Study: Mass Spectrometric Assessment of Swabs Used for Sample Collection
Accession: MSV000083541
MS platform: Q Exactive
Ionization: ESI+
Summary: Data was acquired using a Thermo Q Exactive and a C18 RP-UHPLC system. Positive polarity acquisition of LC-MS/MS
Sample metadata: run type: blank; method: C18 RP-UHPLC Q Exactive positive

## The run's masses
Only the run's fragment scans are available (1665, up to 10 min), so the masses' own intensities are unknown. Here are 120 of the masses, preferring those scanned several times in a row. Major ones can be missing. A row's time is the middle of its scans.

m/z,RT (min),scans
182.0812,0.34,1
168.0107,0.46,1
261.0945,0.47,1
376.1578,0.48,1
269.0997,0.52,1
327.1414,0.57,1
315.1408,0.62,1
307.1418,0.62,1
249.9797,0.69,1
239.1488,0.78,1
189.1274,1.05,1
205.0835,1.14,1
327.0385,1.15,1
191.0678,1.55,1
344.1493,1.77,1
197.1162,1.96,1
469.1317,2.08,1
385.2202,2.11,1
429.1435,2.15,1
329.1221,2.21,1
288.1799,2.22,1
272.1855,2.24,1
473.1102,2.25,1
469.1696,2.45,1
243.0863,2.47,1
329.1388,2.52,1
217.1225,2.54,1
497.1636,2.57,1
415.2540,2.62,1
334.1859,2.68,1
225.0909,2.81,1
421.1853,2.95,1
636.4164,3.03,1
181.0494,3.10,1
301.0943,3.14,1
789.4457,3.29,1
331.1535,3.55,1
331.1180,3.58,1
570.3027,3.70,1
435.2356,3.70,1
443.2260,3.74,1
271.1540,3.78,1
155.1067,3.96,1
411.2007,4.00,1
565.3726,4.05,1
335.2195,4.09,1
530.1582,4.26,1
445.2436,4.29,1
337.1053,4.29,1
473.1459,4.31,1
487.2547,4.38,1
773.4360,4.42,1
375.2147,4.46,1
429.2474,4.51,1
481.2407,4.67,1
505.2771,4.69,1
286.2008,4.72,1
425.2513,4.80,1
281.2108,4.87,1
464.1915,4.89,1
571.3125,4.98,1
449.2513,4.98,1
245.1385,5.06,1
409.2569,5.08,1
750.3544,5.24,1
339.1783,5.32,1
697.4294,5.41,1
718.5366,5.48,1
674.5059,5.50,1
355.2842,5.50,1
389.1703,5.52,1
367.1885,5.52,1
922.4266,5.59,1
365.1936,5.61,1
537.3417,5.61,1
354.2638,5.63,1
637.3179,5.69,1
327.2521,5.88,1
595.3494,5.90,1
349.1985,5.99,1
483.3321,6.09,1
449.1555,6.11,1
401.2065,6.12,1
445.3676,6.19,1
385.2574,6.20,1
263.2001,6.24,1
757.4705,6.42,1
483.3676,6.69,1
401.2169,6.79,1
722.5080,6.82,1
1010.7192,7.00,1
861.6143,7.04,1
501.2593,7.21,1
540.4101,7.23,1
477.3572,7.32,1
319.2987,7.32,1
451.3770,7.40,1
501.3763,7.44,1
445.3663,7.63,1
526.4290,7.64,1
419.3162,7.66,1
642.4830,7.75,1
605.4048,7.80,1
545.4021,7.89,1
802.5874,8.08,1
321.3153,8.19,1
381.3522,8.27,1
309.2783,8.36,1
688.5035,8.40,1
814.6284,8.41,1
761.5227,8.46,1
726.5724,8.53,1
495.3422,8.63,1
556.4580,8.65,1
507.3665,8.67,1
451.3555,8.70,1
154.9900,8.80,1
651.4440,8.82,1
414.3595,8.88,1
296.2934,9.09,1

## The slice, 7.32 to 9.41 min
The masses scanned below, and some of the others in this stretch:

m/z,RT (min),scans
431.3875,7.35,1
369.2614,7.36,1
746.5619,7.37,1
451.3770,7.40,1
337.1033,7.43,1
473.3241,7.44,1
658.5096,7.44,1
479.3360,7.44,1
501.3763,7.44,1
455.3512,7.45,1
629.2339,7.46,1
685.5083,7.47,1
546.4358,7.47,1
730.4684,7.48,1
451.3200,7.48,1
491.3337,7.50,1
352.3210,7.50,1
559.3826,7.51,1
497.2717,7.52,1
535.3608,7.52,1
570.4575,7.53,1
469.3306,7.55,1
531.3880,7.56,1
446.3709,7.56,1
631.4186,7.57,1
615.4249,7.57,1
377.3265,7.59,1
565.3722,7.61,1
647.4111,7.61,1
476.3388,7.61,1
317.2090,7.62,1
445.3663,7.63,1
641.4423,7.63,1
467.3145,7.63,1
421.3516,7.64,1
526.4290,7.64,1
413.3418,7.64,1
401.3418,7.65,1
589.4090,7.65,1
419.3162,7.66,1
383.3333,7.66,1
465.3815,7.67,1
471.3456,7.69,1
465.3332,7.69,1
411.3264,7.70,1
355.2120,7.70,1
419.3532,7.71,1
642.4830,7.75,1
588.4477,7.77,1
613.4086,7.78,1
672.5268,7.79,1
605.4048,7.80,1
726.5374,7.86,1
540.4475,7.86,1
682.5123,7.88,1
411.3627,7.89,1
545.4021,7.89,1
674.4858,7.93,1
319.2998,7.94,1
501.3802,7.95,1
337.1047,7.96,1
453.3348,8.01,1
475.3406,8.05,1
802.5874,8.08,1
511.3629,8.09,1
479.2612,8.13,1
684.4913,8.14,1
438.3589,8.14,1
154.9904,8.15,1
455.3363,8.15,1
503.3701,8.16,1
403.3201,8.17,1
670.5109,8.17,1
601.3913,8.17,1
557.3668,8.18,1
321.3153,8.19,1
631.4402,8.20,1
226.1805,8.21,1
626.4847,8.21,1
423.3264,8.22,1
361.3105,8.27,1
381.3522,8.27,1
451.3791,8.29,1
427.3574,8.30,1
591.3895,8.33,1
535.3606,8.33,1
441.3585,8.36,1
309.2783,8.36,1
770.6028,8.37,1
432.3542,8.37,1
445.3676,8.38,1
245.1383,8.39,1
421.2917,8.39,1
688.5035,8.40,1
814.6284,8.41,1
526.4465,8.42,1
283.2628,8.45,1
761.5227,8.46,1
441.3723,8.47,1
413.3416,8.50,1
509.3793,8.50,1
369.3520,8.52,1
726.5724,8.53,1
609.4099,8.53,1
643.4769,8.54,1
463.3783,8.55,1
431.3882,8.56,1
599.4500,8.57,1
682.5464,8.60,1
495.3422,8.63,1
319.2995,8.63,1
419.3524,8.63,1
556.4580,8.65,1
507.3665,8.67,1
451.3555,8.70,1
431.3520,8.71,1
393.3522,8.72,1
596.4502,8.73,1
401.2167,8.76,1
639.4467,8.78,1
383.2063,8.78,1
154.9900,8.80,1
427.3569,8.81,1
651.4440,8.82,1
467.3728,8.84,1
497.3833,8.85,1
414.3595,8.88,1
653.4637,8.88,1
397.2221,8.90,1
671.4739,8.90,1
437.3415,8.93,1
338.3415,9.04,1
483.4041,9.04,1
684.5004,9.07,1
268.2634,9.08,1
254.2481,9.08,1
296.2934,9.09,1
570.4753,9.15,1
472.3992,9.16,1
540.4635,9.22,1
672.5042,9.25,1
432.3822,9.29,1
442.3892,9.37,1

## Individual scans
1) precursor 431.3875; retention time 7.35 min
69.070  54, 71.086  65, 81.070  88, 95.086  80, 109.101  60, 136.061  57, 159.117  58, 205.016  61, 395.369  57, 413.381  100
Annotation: C29H51O2+; most likely C29H50O2 as [M+H]+. No structure assigned. Confidence 0.92. Class: Steroids and steroid derivatives.
Peaks: 69.070 = C5H9+; 71.086 = C5H11+; 81.070 = C6H9+; 95.086 = C7H11+; 109.101 = C8H13+; 159.117 = C12H15+; 395.369 = C29H47+ (loss of 2 H2O)
Structure candidates for C29H50O2 [M+H]+, most likely first: Stigmast-4-ene-3,6-diol, CCC(CCC(C)C1CCC2C3CC(O)C4=CC(O)CCC4(C)C3CCC12C)C(C)C: 0.19; CCC(CCC(C)C1CCC2C3CC4OC45CC(O)CCC5(C)C3CCC12C)C(C)C: 0.04; 24-Ethylcholest-14-ene-3,16-diol, CCC(CCC(C)C1C(O)C=C2C3CCC4CC(O)CCC4(C)C3CCC21C)C(C)C: 0.04; other: 0.73

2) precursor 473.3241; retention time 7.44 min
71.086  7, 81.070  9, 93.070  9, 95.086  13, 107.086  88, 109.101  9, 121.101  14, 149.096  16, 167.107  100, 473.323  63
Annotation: Ion formula probably C27H46NaO5+. Confidence 0.59.
Peaks: 71.086 = C5H11+; 81.070 = C6H9+; 93.070 = C7H9+; 95.086 = C7H11+; 107.086 = C8H11+; 109.101 = C8H13+; 149.096 = C10H13O+; 167.107 = C10H15O2+; 473.323 = C27H46NaO5+ precursor

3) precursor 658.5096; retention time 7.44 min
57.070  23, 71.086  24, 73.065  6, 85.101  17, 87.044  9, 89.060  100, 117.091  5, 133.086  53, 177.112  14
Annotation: [M+NH4]+ of C33H68O11; a weak lead is C13-Alcohol-10-ethoxylate, CCCCCCCCCCCCCOCCOCCOCCOCCOCCOCCOCCOCCOCCOCCO or something close to it. Confidence 0.53. Class: Organooxygen compounds.
Peaks: 57.070 = C4H9+; 71.086 = C5H11+; 73.065 = C4H9O+; 85.101 = C6H13+; 87.044 = C4H7O2+; 89.060 = C4H9O2+; 117.091 = C6H13O2+; 133.086 = C6H13O3+; 177.112 = C8H17O4+
Structure candidates for C33H68O11 [M+NH4]+, most likely first: C13-Alcohol-10-ethoxylate, CCCCCCCCCCCCCOCCOCCOCCOCCOCCOCCOCCOCCOCCOCCO: 0.38; CC(C)CCCCCCCCCCOCCOCCOCCOCCOCCOCCOCCOCCOCCOCCO: 0.04; other: 0.58

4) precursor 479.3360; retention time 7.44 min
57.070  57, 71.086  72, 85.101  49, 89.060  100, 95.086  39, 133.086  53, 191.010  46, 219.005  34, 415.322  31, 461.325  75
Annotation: Composition C28H47O6+; not identified further. This scan alone may not settle the call. Confidence 0.92.
Peaks: 57.070 = C4H9+; 71.086 = C5H11+; 85.101 = C6H13+; 95.086 = C7H11+; 415.322 = C27H43O3+ (loss of CH2O2 + H2O); 461.325 = C28H45O5+ (loss of H2O)

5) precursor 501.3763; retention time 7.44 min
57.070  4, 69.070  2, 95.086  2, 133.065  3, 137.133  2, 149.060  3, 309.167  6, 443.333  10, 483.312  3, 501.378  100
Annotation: [M+Na]+ of C26H54O7; a weak lead is 3,6,9,12,15,18-Hexaoxadotriacontan-1-ol, CCCCCCCCCCCCCCOCCOCCOCCOCCOCCOCCO or something close to it. Confidence 0.55. Class: Organooxygen compounds. Another ion of the same compound would help confirm this.
Peaks: 57.070 = C4H9+; 69.070 = C5H9+; 95.086 = C7H11+; 133.065 = C9H9O+; 137.133 = C10H17+; 149.060 = C9H9O2+; 443.333 = C23H48NaO6+ (loss of C3H6O); 501.378 = C26H54NaO7+ precursor

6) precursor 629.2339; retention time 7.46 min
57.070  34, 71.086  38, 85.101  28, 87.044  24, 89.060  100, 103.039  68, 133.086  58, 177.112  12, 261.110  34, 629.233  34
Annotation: Small ions: 133.086 C6H13O3+, 103.039 C4H7O3+, 89.060 C4H9O2+, 87.044 C4H7O2+, 85.101 C6H13+, 71.086 C5H11+, 57.070 C4H9+. Possible markers: 133.086 (polyethylene glycol unit), 89.060 (polyethylene glycol unit). Tentative formulas, best first: C34H38NaO10+, score 0.14.

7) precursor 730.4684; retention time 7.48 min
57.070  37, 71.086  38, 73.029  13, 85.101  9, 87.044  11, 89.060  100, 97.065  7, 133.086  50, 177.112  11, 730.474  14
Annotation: Small ions: 133.086 C6H13O3+, 97.065 C6H9O+, 89.060 C4H9O2+, 87.044 C4H7O2+, 85.101 C6H13+, 73.029 C3H5O2+, 71.086 C5H11+, 57.070 C4H9+. Possible markers: 133.086 (polyethylene glycol unit), 89.060 (polyethylene glycol unit).

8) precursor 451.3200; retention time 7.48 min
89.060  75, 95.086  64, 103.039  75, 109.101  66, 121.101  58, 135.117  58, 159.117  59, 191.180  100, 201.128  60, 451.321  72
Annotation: Ion formula probably C28H44NaO3+. Another ion of the same compound would help confirm this. Confidence 0.71.
Peaks: 95.086 = C7H11+; 103.039 = C4H7O3+; 109.101 = C8H13+; 135.117 = C10H15+; 159.117 = C12H15+; 191.180 = C14H23+; 201.128 = C14H17O+; 451.321 = C28H44NaO3+ precursor

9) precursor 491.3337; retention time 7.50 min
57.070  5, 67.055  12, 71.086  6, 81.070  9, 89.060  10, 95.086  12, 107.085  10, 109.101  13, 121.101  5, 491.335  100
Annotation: Ion formula probably C27H48NaO6+. Another ion of the same compound would help confirm this. Confidence 0.57.
Peaks: 57.070 = C4H9+; 67.055 = C5H7+; 71.086 = C5H11+; 81.070 = C6H9+; 95.086 = C7H11+; 107.085 = C8H11+; 109.101 = C8H13+; 491.335 = C27H48NaO6+ precursor

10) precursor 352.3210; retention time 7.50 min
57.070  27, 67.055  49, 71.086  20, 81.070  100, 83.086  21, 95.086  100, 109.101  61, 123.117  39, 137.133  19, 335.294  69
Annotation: A weak lead: FA 22:3, C22H38O2, [M+NH4]+. Confidence 0.54.
Peaks: 57.070 = C4H9+; 67.055 = C5H7+; 71.086 = C5H11+; 81.070 = C6H9+; 83.086 = C6H11+; 95.086 = C7H11+; 109.101 = C8H13+; 123.117 = C9H15+; 137.133 = C10H17+; 335.294 = C22H39O2+ (loss of NH3)

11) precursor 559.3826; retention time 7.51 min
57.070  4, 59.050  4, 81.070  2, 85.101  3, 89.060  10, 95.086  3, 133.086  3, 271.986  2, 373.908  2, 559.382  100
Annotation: Ion formula probably C28H56NaO9+. Another ion of the same compound would help confirm this. Confidence 0.71.
Peaks: 57.070 = C4H9+; 59.050 = C3H7O+; 81.070 = C6H9+; 85.101 = C6H13+; 89.060 = C4H9O2+; 95.086 = C7H11+; 133.086 = C6H13O3+; 559.382 = C28H56NaO9+ precursor

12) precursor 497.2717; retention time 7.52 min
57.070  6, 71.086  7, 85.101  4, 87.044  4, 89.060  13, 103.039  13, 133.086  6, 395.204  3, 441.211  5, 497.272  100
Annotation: C24H42NaO9+; most likely C24H42O9 as [M+Na]+. No structure assigned. This scan alone may not settle the call. Confidence 0.86.
Peaks: 57.070 = C4H9+; 71.086 = C5H11+; 85.101 = C6H13+; 87.044 = C4H7O2+; 89.060 = C4H9O2+; 103.039 = C4H7O3+; 133.086 = C6H13O3+; 395.204 = C19H32NaO7+ (loss of C5H10O2); 441.211 = C20H34NaO9+ (loss of C4H8); 497.272 = C24H42NaO9+ precursor

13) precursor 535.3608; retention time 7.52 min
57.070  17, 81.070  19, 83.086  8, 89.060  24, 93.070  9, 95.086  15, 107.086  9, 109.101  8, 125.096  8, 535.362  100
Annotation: Small ions: 125.096 C8H13O+, 109.101 C8H13+, 107.086 C8H11+, 95.086 C7H11+, 93.070 C7H9+, 89.060 C4H9O2+, 83.086 C6H11+, 81.070 C6H9+, 57.070 C4H9+. Possible markers: 89.060 (polyethylene glycol unit). Tentative formulas, best first: C31H51O7+, score 0.22.

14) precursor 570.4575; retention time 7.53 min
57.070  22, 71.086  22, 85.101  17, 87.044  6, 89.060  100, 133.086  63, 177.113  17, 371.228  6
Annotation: [M+NH4]+ of C29H60O9; a weak lead is CCCCCCCCCCCCCOCCOCCOCCOCCOCCOCCOCCOCCO or something close to it. Confidence 0.52. Class: Organooxygen compounds.
Peaks: 57.070 = C4H9+; 71.086 = C5H11+; 85.101 = C6H13+; 87.044 = C4H7O2+; 89.060 = C4H9O2+; 133.086 = C6H13O3+; 177.113 = C8H17O4+; 371.228 = C16H35O9+ (loss of C13H29N)
Structure candidates for C29H60O9 [M+NH4]+, most likely first: CCCCCCCCCCCCCOCCOCCOCCOCCOCCOCCOCCOCCO: 0.41; CC(C)CCCCCCCCCCOCCOCCOCCOCCOCCOCCOCCOCCO: 0.10; other: 0.49

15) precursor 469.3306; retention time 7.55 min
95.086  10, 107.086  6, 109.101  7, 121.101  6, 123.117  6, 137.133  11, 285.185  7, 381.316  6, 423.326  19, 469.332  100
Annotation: Composition C30H45O4+; not identified further. This scan alone may not settle the call. Confidence 0.94.
Peaks: 95.086 = C7H11+; 107.086 = C8H11+; 109.101 = C8H13+; 123.117 = C9H15+; 137.133 = C10H17+; 285.185 = C19H25O2+ (loss of C11H20O2); 381.316 = C27H41O+ (loss of C3H4O3); 423.326 = C29H43O2+ (loss of CH2O2); 469.332 = C30H45O4+ precursor

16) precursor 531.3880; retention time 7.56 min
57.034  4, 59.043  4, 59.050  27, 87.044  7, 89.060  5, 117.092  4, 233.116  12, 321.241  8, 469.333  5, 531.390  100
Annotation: Ion formula probably C27H56NaO8+. Another ion of the same compound would help confirm this. Confidence 0.58.
Peaks: 57.034 = C3H5O+; 59.050 = C3H7O+; 87.044 = C4H7O2+; 117.092 = C6H13O2+; 531.390 = C27H56NaO8+ precursor

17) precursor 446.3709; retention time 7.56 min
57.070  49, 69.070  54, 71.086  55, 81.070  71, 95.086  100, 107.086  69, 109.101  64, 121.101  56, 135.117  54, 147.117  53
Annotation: Ion formula probably C29H49O3+. The selected precursor is its M+1 isotope peak. Confidence 0.82.

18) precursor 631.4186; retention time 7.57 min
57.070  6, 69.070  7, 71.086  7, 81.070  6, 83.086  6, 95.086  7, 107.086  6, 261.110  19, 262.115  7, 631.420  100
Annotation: Small ions: 107.086 C8H11+, 95.086 C7H11+, 83.086 C6H11+, 81.070 C6H9+, 71.086 C5H11+, 69.070 C5H9+, 57.070 C4H9+.

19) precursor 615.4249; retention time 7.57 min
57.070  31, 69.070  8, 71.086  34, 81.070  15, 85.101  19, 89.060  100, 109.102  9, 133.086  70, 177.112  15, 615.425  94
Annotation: C35H60NaO7+; most likely C35H60O7 as [M+Na]+. No structure assigned. Confidence 0.75.
Peaks: 57.070 = C4H9+; 69.070 = C5H9+; 71.086 = C5H11+; 81.070 = C6H9+; 85.101 = C6H13+; 109.102 = C8H13+; 615.425 = C35H60NaO7+ precursor

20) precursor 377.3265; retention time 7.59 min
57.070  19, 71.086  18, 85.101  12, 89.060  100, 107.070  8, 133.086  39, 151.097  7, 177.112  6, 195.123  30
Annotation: [M+H]+ of C21H44O5; a weak lead is 2-[2-[2-(2-tridecoxyethoxy)ethoxy]ethoxy]ethanol, CCCCCCCCCCCCCOCCOCCOCCOCCO or something close to it. Confidence 0.58.
Peaks: 57.070 = C4H9+; 71.086 = C5H11+; 85.101 = C6H13+; 107.070 = C4H11O3+; 151.097 = C6H15O4+; 195.123 = C8H19O5+ (loss of C13H26)

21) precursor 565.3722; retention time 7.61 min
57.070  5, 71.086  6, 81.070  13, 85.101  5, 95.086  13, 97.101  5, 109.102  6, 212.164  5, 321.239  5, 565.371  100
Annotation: Ion formula probably C32H53O8+. This scan alone may not settle the call. Confidence 0.75.
Peaks: 57.070 = C4H9+; 71.086 = C5H11+; 81.070 = C6H9+; 85.101 = C6H13+; 95.086 = C7H11+; 97.101 = C7H13+; 109.102 = C8H13+; 565.371 = C32H53O8+ precursor

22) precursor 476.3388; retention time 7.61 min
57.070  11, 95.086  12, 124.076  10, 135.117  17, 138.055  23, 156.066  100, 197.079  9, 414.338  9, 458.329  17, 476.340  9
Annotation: Mass differences fit H2O to 458.329. Tentative formulas, best first: C28H46NO5+, score 0.84. If C28H46NO5+: assigned product ions: 458.329 C28H44NO4+, 414.338 C27H44NO2+, 156.066 C7H10NO3+, 138.055 C7H8NO2+, 135.117 C10H15+, 124.076 C7H10NO+, 95.086 C7H11+, 57.070 C4H9+.

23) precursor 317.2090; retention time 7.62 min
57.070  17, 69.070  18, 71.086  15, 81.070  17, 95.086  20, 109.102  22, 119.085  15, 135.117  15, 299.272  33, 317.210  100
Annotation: Small ions: 135.117 C10H15+, 119.085 C9H11+, 109.102 C8H13+, 95.086 C7H11+, 81.070 C6H9+, 71.086 C5H11+, 69.070 C5H9+, 57.070 C4H9+.

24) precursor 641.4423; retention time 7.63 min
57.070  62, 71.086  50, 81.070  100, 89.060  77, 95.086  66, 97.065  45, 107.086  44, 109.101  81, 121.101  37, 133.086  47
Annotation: Ion formula probably C39H61O7+. Confidence 0.87.
Peaks: 57.070 = C4H9+; 71.086 = C5H11+; 81.070 = C6H9+; 95.086 = C7H11+; 97.065 = C6H9O+; 107.086 = C8H11+; 109.101 = C8H13+

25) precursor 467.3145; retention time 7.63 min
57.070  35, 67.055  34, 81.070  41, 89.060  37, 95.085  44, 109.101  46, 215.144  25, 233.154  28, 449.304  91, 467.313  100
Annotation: Ion formula probably C28H44NaO4+. Confidence 0.59.
Peaks: 57.070 = C4H9+; 67.055 = C5H7+; 81.070 = C6H9+; 95.085 = C7H11+; 109.101 = C8H13+; 215.144 = C15H19O+; 233.154 = C15H21O2+; 449.304 = C28H42NaO3+ (loss of H2O); 467.313 = C28H44NaO4+ precursor

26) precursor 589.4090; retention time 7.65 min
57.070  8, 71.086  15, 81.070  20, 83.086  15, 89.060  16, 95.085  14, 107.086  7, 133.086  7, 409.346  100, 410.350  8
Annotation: [M+H]+ of C35H56O7; a weak lead is CCC(C=CC(C)C1CCC2C3C(=O)C=C4CC(OC5OC(CO)C(O)C(O)C5O)CCC4(C)C3CCC12C)C(C)C or something close to it. Confidence 0.50. Class: Steroids and steroid derivatives.
Peaks: 57.070 = C4H9+; 71.086 = C5H11+; 81.070 = C6H9+; 83.086 = C6H11+; 95.085 = C7H11+; 107.086 = C8H11+; 409.346 = C29H45O+ (loss of C6H12O6)
Structure candidates for C35H56O7 [M+H]+, most likely first: CCC(C=CC(C)C1CCC2C3C(=O)C=C4CC(OC5OC(CO)C(O)C(O)C5O)CCC4(C)C3CCC12C)C(C)C: 0.40; COC12CC=C3C(=CCC4(C)C3CCC4C(C)C=CC(C)C(C)C)C1(C)CCC(OC1OC(CO)C(O)C(O)C1O)C2: 0.05; other: 0.55

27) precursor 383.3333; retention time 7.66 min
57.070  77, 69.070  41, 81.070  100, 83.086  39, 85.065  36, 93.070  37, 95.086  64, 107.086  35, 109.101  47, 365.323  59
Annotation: Mass differences fit H2O to 365.323. Tentative formulas, best first: C24H47OS+, score 0.52. If C24H47OS+: peaks explained: 365.323 C24H45S+, 109.101 C8H13+, 107.086 C8H11+, 95.086 C7H11+, 93.070 C7H9+, 85.065 C5H9O+, 83.086 C6H11+, 81.070 C6H9+, 69.070 C5H9+, 57.070 C4H9+.

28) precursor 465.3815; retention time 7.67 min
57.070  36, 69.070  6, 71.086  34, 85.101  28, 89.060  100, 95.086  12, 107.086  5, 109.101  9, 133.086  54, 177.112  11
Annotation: Small ions: 133.086 C6H13O3+, 109.101 C8H13+, 107.086 C8H11+, 95.086 C7H11+, 89.060 C4H9O2+, 85.101 C6H13+, 71.086 C5H11+, 69.070 C5H9+, 57.070 C4H9+. Possible markers: 133.086 (polyethylene glycol unit), 89.060 (polyethylene glycol unit).

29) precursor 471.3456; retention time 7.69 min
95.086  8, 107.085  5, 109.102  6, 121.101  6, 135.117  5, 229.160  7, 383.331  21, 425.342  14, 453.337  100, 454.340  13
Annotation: Ion formula probably C30H47O4+. This scan alone may not settle the call. Confidence 0.60.
Peaks: 95.086 = C7H11+; 107.085 = C8H11+; 109.102 = C8H13+; 135.117 = C10H15+; 229.160 = C16H21O+; 383.331 = C27H43O+ (loss of C3H4O3); 425.342 = C29H45O2+ (loss of CH2O2); 453.337 = C30H45O3+ (loss of H2O)

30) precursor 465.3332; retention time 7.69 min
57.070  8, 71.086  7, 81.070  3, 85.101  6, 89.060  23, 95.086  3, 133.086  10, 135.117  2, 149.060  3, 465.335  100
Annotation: Ion formula probably C29H46NaO3+. This scan alone may not settle the call. Confidence 0.71.
Peaks: 57.070 = C4H9+; 71.086 = C5H11+; 81.070 = C6H9+; 85.101 = C6H13+; 95.086 = C7H11+; 135.117 = C10H15+; 149.060 = C9H9O2+; 465.335 = C29H46NaO3+ precursor
Structure candidates for C29H46O3 [M+Na]+, most likely first: Testosterone decanoate, CCCCCCCCCC(=O)OC1CCC2C3CCC4=CC(=O)CCC4(C)C3CCC12C: 0.06; CC(=O)Oc1cc(C)c2c(c1)C=CC(C)(CCCC(C)CCCC(C)CCCC(C)C)O2: 0.03; Nandrolone undecanoate, CCCCCCCCCCC(=O)OC1CCC2C3CCC4=CC(=O)CCC4C3CCC12C: 0.03; other: 0.88

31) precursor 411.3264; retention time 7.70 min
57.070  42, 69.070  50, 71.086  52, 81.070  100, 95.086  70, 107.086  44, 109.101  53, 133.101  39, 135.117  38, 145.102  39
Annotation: Ion formula probably C28H43O2+. This scan alone may not settle the call. Confidence 0.85.
Peaks: 57.070 = C4H9+; 69.070 = C5H9+; 71.086 = C5H11+; 81.070 = C6H9+; 95.086 = C7H11+; 107.086 = C8H11+; 109.101 = C8H13+; 133.101 = C10H13+; 135.117 = C10H15+; 145.102 = C11H13+

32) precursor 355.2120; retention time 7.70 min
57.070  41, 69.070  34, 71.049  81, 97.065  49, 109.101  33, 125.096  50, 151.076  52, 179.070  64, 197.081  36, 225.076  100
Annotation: C19H31O6+; most likely C19H30O6 as [M+H]+. No structure assigned. Confidence 0.80.
Peaks: 57.070 = C4H9+; 69.070 = C5H9+; 71.049 = C4H7O+; 97.065 = C6H9O+; 109.101 = C8H13+; 125.096 = C8H13O+; 151.076 = C9H11O2+; 179.070 = C10H11O3+ (loss of C9H20O3); 197.081 = C10H13O4+ (loss of C9H18O2); 225.076 = C11H13O5+ (loss of C8H18O)

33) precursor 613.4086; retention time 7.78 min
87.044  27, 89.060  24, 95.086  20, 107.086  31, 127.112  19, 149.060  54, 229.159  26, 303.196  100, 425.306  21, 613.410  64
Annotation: Small ions: 127.112 C8H15O+, 107.086 C8H11+, 95.086 C7H11+, 89.060 C4H9O2+, 87.044 C4H7O2+. Possible markers: 89.060 (polyethylene glycol unit).

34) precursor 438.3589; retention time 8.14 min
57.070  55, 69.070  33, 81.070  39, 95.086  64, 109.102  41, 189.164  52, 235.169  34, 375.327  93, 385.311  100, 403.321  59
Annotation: C26H48NO4+; most likely C26H44O4 as [M+NH4]+. No structure assigned. This scan alone may not settle the call. Confidence 0.91.
Peaks: 57.070 = C4H9+; 69.070 = C5H9+; 81.070 = C6H9+; 95.086 = C7H11+; 109.102 = C8H13+; 189.164 = C14H21+; 235.169 = C15H23O2+; 375.327 = C25H43O2+ (loss of CH5NO2); 385.311 = C26H41O2+ (loss of 2 H2O + NH3); 403.321 = C26H43O3+ (loss of H2O + NH3)

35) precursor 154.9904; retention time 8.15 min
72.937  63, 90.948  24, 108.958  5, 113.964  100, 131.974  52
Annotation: Likely inorganic or metal-containing ion. Confidence 0.80.

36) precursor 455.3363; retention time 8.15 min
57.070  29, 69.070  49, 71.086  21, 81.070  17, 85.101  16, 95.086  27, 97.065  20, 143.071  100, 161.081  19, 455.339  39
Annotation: Tentative formulas, best first: C26H47O6+, score 0.90. Top candidate: [M+H]+ of C26H46O6. If C26H47O6+: peaks explained: 161.081 C7H13O4+, 143.071 C7H11O3+, 97.065 C6H9O+, 95.086 C7H11+, 85.101 C6H13+, 81.070 C6H9+, 71.086 C5H11+, 69.070 C5H9+, 57.070 C4H9+.

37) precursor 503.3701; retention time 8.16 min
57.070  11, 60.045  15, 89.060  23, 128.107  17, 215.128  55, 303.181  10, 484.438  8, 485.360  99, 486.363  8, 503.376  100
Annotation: Mass differences fit H2O to 485.360. Tentative formulas, best first: C26H51N2O7+, score 0.54. Top candidate: [M+H]+ of C26H50N2O7. If C26H51N2O7+: peaks explained: 485.360 C26H49N2O6+, 303.181 C15H27O6+, 215.128 C11H19O4+, 128.107 C7H14NO+, 60.045 C2H6NO+, 57.070 C4H9+.

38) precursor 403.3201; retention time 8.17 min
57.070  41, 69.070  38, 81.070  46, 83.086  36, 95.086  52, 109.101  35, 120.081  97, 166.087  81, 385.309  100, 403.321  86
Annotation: Mass differences fit H2O to 385.309. Small ions: 120.081 C8H10N+, 109.101 C8H13+, 95.086 C7H11+, 83.086 C6H11+, 81.070 C6H9+, 69.070 C5H9+, 57.070 C4H9+. Possible markers: 120.081 (phenylalanine immonium). Tentative formulas, best first: C20H44N4O2P+, score 0.09.

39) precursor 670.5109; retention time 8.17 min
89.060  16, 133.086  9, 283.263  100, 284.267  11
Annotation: [M+NH4]+ of C34H68O11; probably CCCCCCCCCCCCCCCC(=O)OCCOCCOCCOCCOCCOCCOCCOCCOCCO or a near isomer. Confidence 0.71. Class: Fatty Acyls.
Peaks: 89.060 = C4H9O2+; 133.086 = C6H13O3+; 283.263 = C18H35O2+

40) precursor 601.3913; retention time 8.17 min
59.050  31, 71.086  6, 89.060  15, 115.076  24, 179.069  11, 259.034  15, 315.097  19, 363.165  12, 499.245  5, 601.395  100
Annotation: [M+Na]+ of C30H58O10; a weak lead is CCCCCCCCCCCCCCCC(=O)OCCOCCOCCOCCOCCOCCOCC(=O)O or something close to it. This scan alone may not settle the call. Confidence 0.66.
Peaks: 59.050 = C3H7O+; 71.086 = C5H11+; 89.060 = C4H9O2+; 115.076 = C6H11O2+; 363.165 = C16H27O9+; 601.395 = C30H58NaO10+ precursor

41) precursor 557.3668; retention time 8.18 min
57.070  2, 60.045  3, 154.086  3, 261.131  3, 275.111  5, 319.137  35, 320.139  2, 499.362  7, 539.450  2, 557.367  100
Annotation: [M+Na]+ of C28H54O9; a weak lead is CCCCCCCCCCCCCCCC(=O)OCCOCCOCCOCCOCCOCC(=O)O or something close to it. This scan alone may not settle the call. Confidence 0.67.
Peaks: 57.070 = C4H9+; 261.131 = C10H22NaO6+; 275.111 = C10H20NaO7+; 319.137 = C12H24NaO8+; 557.367 = C28H54NaO9+ precursor

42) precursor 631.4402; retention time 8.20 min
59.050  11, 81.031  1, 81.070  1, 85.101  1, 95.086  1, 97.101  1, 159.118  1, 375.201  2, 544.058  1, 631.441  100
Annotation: [M+Na]+ of C32H64O10; probably CCCCCCCCCCCCCCCC(=O)OCCOCCOCCOCCOCCOCCOCCOCCO or a near isomer. Confidence 0.73. Class: Fatty Acyls. Another ion of the same compound would help confirm this.
Peaks: 59.050 = C3H7O+; 81.031 = C3H6NaO+; 81.070 = C6H9+; 85.101 = C6H13+; 95.086 = C7H11+; 97.101 = C7H13+; 159.118 = C12H15+; 375.201 = C16H32NaO8+; 631.441 = C32H64NaO10+ precursor

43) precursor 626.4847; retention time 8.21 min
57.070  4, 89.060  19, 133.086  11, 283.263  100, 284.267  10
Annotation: Comes out with scan 42, and together they fit one molecule, C32H64O10, as [M+Na]+ there and [M+NH4]+ here. [M+NH4]+ of C32H64O10; probably CCCCCCCCCCCCCCCC(=O)OCCOCCOCCOCCOCCOCCOCCOCCO or a near isomer. Confidence 0.78. Class: Fatty Acyls.
Peaks: 57.070 = C4H9+; 89.060 = C4H9O2+; 133.086 = C6H13O3+; 283.263 = C18H35O2+

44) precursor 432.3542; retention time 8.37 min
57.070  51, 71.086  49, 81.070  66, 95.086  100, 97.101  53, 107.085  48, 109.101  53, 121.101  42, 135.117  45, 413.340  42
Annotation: Ion formula probably C28H47O3+. The selected precursor is its M+1 isotope peak. Confidence 0.74.

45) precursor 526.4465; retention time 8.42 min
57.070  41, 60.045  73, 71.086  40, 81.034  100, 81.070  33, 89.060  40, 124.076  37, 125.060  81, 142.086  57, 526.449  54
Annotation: Small ions: 142.086 C7H12NO2+, 125.060 C7H9O2+, 124.076 C7H10NO+, 89.060 C4H9O2+, 81.070 C6H9+, 81.034 C5H5O+, 71.086 C5H11+, 60.045 C2H6NO+, 57.070 C4H9+. Possible markers: 89.060 (polyethylene glycol unit).

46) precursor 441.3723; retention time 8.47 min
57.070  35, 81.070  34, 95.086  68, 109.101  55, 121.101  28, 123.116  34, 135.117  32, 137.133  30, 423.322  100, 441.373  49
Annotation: C30H49O2+; most likely C30H48O2 as [M+H]+. No structure assigned. Confidence 0.81.
Peaks: 57.070 = C4H9+; 81.070 = C6H9+; 95.086 = C7H11+; 109.101 = C8H13+; 123.116 = C9H15+; 135.117 = C10H15+; 137.133 = C10H17+; 441.373 = C30H49O2+ precursor
Structure candidates for C30H48O2 [M+H]+, most likely first: allobetulone, CC1(C)CCC23CCC4(C)C(CCC5C6(C)CCC(=O)C(C)(C)C6CCC54C)C2C1OC3: 0.08; Canophyllal, CC1C(=O)CCC2C1(C)CCC1C2(C)CCC2(C)C3CC(C)(C)CCC3(C=O)CCC12C: 0.06; other: 0.86

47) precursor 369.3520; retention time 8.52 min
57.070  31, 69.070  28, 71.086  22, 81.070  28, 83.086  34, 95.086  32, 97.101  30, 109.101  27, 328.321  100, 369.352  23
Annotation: Composition C27H45+; not identified further. Confidence 1.00.
Peaks: 57.070 = C4H9+; 69.070 = C5H9+; 71.086 = C5H11+; 81.070 = C6H9+; 83.086 = C6H11+; 95.086 = C7H11+; 97.101 = C7H13+; 109.101 = C8H13+; 369.352 = C27H45+ precursor
Structure candidates, most likely first: Cholestan-3-One, CC(C)CCCC(C)C1CCC2C3CCC4CC(=O)CCC4(C)C3CCC12C as [M+H-H2O]+: 0.18; 5-beta-cholestan-3-beta,6-beta-diol, CC(C)CCCC(C)C1CCC2C3CC(O)C4CC(O)CCC4(C)C3CCC12C as [M+H-2H2O]+: 0.07; 5beta-cholestane-3alpha,7alpha-diol, CC(C)CCCC(C)C1CCC2C3C(O)CC4CC(O)CCC4(C)C3CCC12C as [M+H-2H2O]+: 0.06; 5alpha-Hydroxycholesterol, CC(C)CCCC(C)C1CCC2C3CCC4(O)CC(O)CCC4(C)C3CCC12C as [M+H-2H2O]+: 0.06; CC(C)CCCC(C)C1CCC2C3CCC4CC(O)CC(O)C4(C)C3CCC12C as [M+H-2H2O]+: 0.05; other: 0.58

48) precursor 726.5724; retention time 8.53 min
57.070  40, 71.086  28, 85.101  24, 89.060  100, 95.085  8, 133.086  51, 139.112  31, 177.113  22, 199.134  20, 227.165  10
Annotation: C38H80NO11+; most likely C38H76O11 as [M+NH4]+. No structure assigned. Confidence 0.75.
Peaks: 57.070 = C4H9+; 71.086 = C5H11+; 85.101 = C6H13+; 95.085 = C7H11+; 139.112 = C9H15O+; 199.134 = C11H19O3+; 227.165 = C13H23O3+
Structure candidates for C38H76O11 [M+NH4]+, most likely first: CCCCCCCCC=CCCCCCCCCOCCOCCOCCOCCOCCOCCOCCOCCOCCOCCO: 0.38; CCCCCCCCCCCCCCCCCCOCCOCCOCCOC=COCCOCCOCCOCCOCCOCCO: 0.05; other: 0.57

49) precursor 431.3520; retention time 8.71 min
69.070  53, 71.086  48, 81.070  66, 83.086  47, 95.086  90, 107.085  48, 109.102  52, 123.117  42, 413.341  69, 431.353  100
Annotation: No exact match. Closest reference: cholestan-6-oxo-3,5-diol (LMST01010126), CC(C)CCCC(C)C1CCC2C3CC(=O)C4(O)CC(O)CCC4(C)C3CCC12C ([M+H-H2O]+ 401.3414), shifted by +30.0106 (+CH2O). That gives C28H47O3+. The link is tentative.
Peaks: 69.070 = C5H9+; 71.086 = C5H11+; 81.070 = C6H9+; 83.086 = C6H11+; 95.086 = C7H11+; 107.085 = C8H11+; 109.102 = C8H13+; 123.117 = C9H15+; 413.341 = C28H45O2+ (loss of H2O); 431.353 = C28H47O3+ precursor

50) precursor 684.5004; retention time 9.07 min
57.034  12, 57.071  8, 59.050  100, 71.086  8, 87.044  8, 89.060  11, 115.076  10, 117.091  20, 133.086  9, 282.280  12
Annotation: Small ions: 133.086 C6H13O3+, 117.091 C6H13O2+, 115.076 C6H11O2+, 89.060 C4H9O2+, 87.044 C4H7O2+, 71.086 C5H11+, 59.050 C3H7O+, 57.071 C4H9+, 57.034 C3H5O+.

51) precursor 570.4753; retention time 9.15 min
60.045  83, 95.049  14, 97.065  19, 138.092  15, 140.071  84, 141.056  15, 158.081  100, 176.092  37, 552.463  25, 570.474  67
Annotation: Small ions: 158.081 C7H12NO3+, 140.071 C7H10NO2+, 97.065 C6H9O+, 95.049 C6H7O+, 60.045 C2H6NO+.

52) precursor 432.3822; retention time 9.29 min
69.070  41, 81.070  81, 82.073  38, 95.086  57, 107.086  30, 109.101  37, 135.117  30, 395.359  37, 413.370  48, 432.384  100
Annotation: Ion formula probably C28H50NO2+. Another ion of the same compound would help confirm this. Confidence 0.77.
Peaks: 69.070 = C5H9+; 81.070 = C6H9+; 95.086 = C7H11+; 107.086 = C8H11+; 109.101 = C8H13+; 135.117 = C10H15+; 432.384 = C28H50NO2+ precursor

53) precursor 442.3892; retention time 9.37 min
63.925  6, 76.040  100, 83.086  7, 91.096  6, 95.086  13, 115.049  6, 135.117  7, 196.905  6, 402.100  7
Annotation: Ion formula probably C26H52NO4+. Confidence 0.89.
Peaks: 76.040 = C2H6NO2+; 83.086 = C6H11+; 95.086 = C7H11+; 135.117 = C10H15+

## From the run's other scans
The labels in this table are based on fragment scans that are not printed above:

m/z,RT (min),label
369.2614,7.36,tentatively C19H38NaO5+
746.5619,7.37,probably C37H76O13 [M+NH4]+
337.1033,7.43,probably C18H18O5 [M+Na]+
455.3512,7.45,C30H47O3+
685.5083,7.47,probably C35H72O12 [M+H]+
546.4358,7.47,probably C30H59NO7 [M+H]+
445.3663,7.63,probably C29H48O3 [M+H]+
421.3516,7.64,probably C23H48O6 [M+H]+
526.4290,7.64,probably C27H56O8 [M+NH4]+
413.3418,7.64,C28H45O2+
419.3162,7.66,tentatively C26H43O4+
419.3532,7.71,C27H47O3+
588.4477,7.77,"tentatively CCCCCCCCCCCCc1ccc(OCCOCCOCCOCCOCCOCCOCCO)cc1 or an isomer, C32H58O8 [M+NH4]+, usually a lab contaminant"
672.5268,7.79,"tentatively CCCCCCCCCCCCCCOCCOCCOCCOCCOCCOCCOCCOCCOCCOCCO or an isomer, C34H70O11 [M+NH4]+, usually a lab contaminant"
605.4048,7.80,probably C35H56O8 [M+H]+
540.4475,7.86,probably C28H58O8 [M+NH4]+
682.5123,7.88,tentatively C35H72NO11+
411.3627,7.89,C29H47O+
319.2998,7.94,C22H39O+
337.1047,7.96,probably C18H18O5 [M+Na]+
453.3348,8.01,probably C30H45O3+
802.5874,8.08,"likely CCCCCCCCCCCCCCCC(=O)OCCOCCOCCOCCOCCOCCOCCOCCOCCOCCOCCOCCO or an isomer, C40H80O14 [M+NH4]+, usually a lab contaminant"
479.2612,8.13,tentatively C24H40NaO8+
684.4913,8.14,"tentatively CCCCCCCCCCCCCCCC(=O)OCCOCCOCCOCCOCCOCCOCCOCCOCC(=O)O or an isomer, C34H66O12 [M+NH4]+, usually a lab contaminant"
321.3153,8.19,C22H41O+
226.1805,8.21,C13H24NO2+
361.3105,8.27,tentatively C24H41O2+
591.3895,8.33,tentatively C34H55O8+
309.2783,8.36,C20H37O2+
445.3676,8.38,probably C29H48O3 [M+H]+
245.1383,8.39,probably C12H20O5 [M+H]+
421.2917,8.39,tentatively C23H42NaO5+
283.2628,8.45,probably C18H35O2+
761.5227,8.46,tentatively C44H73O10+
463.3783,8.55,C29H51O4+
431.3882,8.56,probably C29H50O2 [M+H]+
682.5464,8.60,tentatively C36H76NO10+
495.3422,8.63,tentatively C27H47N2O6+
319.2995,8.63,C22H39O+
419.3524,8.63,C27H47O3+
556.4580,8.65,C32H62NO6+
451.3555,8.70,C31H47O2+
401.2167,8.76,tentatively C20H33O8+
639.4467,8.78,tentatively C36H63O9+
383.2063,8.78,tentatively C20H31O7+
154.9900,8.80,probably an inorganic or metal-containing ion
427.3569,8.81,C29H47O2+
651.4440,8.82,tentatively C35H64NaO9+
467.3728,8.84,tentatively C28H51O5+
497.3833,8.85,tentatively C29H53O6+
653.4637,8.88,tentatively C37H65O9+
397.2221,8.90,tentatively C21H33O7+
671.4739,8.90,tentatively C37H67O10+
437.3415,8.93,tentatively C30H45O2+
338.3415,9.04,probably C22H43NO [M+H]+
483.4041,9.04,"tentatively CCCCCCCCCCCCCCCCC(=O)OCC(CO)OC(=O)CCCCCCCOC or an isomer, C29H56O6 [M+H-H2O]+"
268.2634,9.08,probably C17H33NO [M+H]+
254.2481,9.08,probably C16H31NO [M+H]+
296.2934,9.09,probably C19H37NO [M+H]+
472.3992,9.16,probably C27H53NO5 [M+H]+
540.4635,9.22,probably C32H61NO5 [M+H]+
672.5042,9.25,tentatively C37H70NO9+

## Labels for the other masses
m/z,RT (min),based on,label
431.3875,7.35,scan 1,probably C29H50O2 [M+H]+
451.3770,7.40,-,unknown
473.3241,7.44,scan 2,tentatively C27H46NaO5+
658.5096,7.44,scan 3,"tentatively C13-Alcohol-10-ethoxylate or an isomer, C33H68O11 [M+NH4]+, usually a lab contaminant"
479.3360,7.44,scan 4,probably C28H47O6+
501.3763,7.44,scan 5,"tentatively 3,6,9,12,15,18-Hexaoxadotriacontan-1-ol or an isomer, C26H54O7 [M+Na]+, usually a lab contaminant"
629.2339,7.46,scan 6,unknown
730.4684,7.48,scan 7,unknown
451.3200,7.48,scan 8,tentatively C28H44NaO3+
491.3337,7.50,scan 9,tentatively C27H48NaO6+
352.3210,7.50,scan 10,"tentatively FA 22:3, C22H38O2 [M+NH4]+"
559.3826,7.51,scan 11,tentatively C28H56NaO9+
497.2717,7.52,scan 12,probably C24H42O9 [M+Na]+
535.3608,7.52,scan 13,unknown
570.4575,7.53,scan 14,"tentatively CCCCCCCCCCCCCOCCOCCOCCOCCOCCOCCOCCOCCO or an isomer, C29H60O9 [M+NH4]+, usually a lab contaminant"
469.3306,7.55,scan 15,probably C30H45O4+
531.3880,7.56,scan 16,tentatively C27H56NaO8+
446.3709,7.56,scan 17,perhaps an isotope peak of C29H49O3+
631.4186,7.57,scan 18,unknown
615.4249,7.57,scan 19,probably C35H60O7 [M+Na]+
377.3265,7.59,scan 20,"tentatively 2-[2-[2-(2-tridecoxyethoxy)ethoxy]ethoxy]ethanol or an isomer, C21H44O5 [M+H]+, usually a lab contaminant"
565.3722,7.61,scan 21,tentatively C32H53O8+
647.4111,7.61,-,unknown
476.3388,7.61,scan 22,unknown
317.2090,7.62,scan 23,unknown
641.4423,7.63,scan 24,tentatively C39H61O7+
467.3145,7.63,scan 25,tentatively C28H44NaO4+
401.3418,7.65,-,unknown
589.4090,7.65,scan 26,"tentatively CCC(C=CC(C)C1CCC2C3C(=O)C=C4CC(OC5OC(CO)C(O)C(O)C5O)CCC4(C)C3CCC12C)C(C)C or an isomer, C35H56O7 [M+H]+"
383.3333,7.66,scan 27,unknown
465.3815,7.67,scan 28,unknown
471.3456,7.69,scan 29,tentatively C30H47O4+
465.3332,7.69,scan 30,tentatively C29H46NaO3+
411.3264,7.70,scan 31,tentatively C28H43O2+
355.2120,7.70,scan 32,probably C19H30O6 [M+H]+
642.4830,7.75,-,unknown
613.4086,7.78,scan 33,unknown
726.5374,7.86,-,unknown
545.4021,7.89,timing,probably [M+Na]+ of the molecule that gives 540.4475 (C28H58O8)
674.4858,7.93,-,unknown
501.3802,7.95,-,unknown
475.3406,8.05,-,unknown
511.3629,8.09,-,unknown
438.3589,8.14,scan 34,probably C26H44O4 [M+NH4]+
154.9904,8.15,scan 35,probably an inorganic or metal-containing ion
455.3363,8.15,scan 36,unknown
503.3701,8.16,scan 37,unknown
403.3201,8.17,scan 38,unknown
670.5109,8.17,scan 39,"likely CCCCCCCCCCCCCCCC(=O)OCCOCCOCCOCCOCCOCCOCCOCCOCCO or an isomer, C34H68O11 [M+NH4]+, usually a lab contaminant"
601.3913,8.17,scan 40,"tentatively CCCCCCCCCCCCCCCC(=O)OCCOCCOCCOCCOCCOCCOCC(=O)O or an isomer, C30H58O10 [M+Na]+, usually a lab contaminant"
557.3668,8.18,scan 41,"tentatively CCCCCCCCCCCCCCCC(=O)OCCOCCOCCOCCOCCOCC(=O)O or an isomer, C28H54O9 [M+Na]+, usually a lab contaminant"
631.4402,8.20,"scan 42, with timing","probably [M+Na]+ of the molecule that gives 626.4847 (C32H64O10), usually a lab contaminant"
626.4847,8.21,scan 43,"likely CCCCCCCCCCCCCCCC(=O)OCCOCCOCCOCCOCCOCCOCCOCCO or an isomer, C32H64O10 [M+NH4]+, usually a lab contaminant"
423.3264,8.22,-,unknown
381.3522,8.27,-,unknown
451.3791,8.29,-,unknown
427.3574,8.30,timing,probably [M+H-H2O]+ of the molecule that gives 445.3676 (C29H48O3)
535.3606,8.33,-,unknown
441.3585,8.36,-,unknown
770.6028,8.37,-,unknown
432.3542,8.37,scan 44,perhaps an isotope peak of C28H47O3+
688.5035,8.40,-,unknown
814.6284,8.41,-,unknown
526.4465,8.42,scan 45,unknown
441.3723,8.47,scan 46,probably C30H48O2 [M+H]+
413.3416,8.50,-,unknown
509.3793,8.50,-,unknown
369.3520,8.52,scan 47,C27H45+
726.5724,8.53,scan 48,probably C38H76O11 [M+NH4]+
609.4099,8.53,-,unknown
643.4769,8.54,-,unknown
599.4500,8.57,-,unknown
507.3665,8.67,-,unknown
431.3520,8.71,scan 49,C28H47O3+
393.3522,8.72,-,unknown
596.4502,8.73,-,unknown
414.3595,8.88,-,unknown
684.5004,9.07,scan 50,unknown
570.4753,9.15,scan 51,unknown
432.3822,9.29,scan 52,tentatively C28H50NO2+
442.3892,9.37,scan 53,tentatively C26H52NO4+

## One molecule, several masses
- At 7.86 min, 2 masses probably come from one molecule, C28H58O8: 540.4475 [M+NH4]+ and 545.4021 [M+Na]+.
- At 8.21 min, 2 masses probably come from one molecule, likely CCCCCCCCCCCCCCCC(=O)OCCOCCOCCOCCOCCOCCOCCOCCO or an isomer (C32H64O10), usually a lab contaminant: 626.4847 [M+NH4]+ and 631.4402 [M+Na]+.
- At 8.38 min, 2 masses probably come from one molecule, C29H48O3: 445.3676 [M+H]+ and 427.3574 [M+H-H2O]+.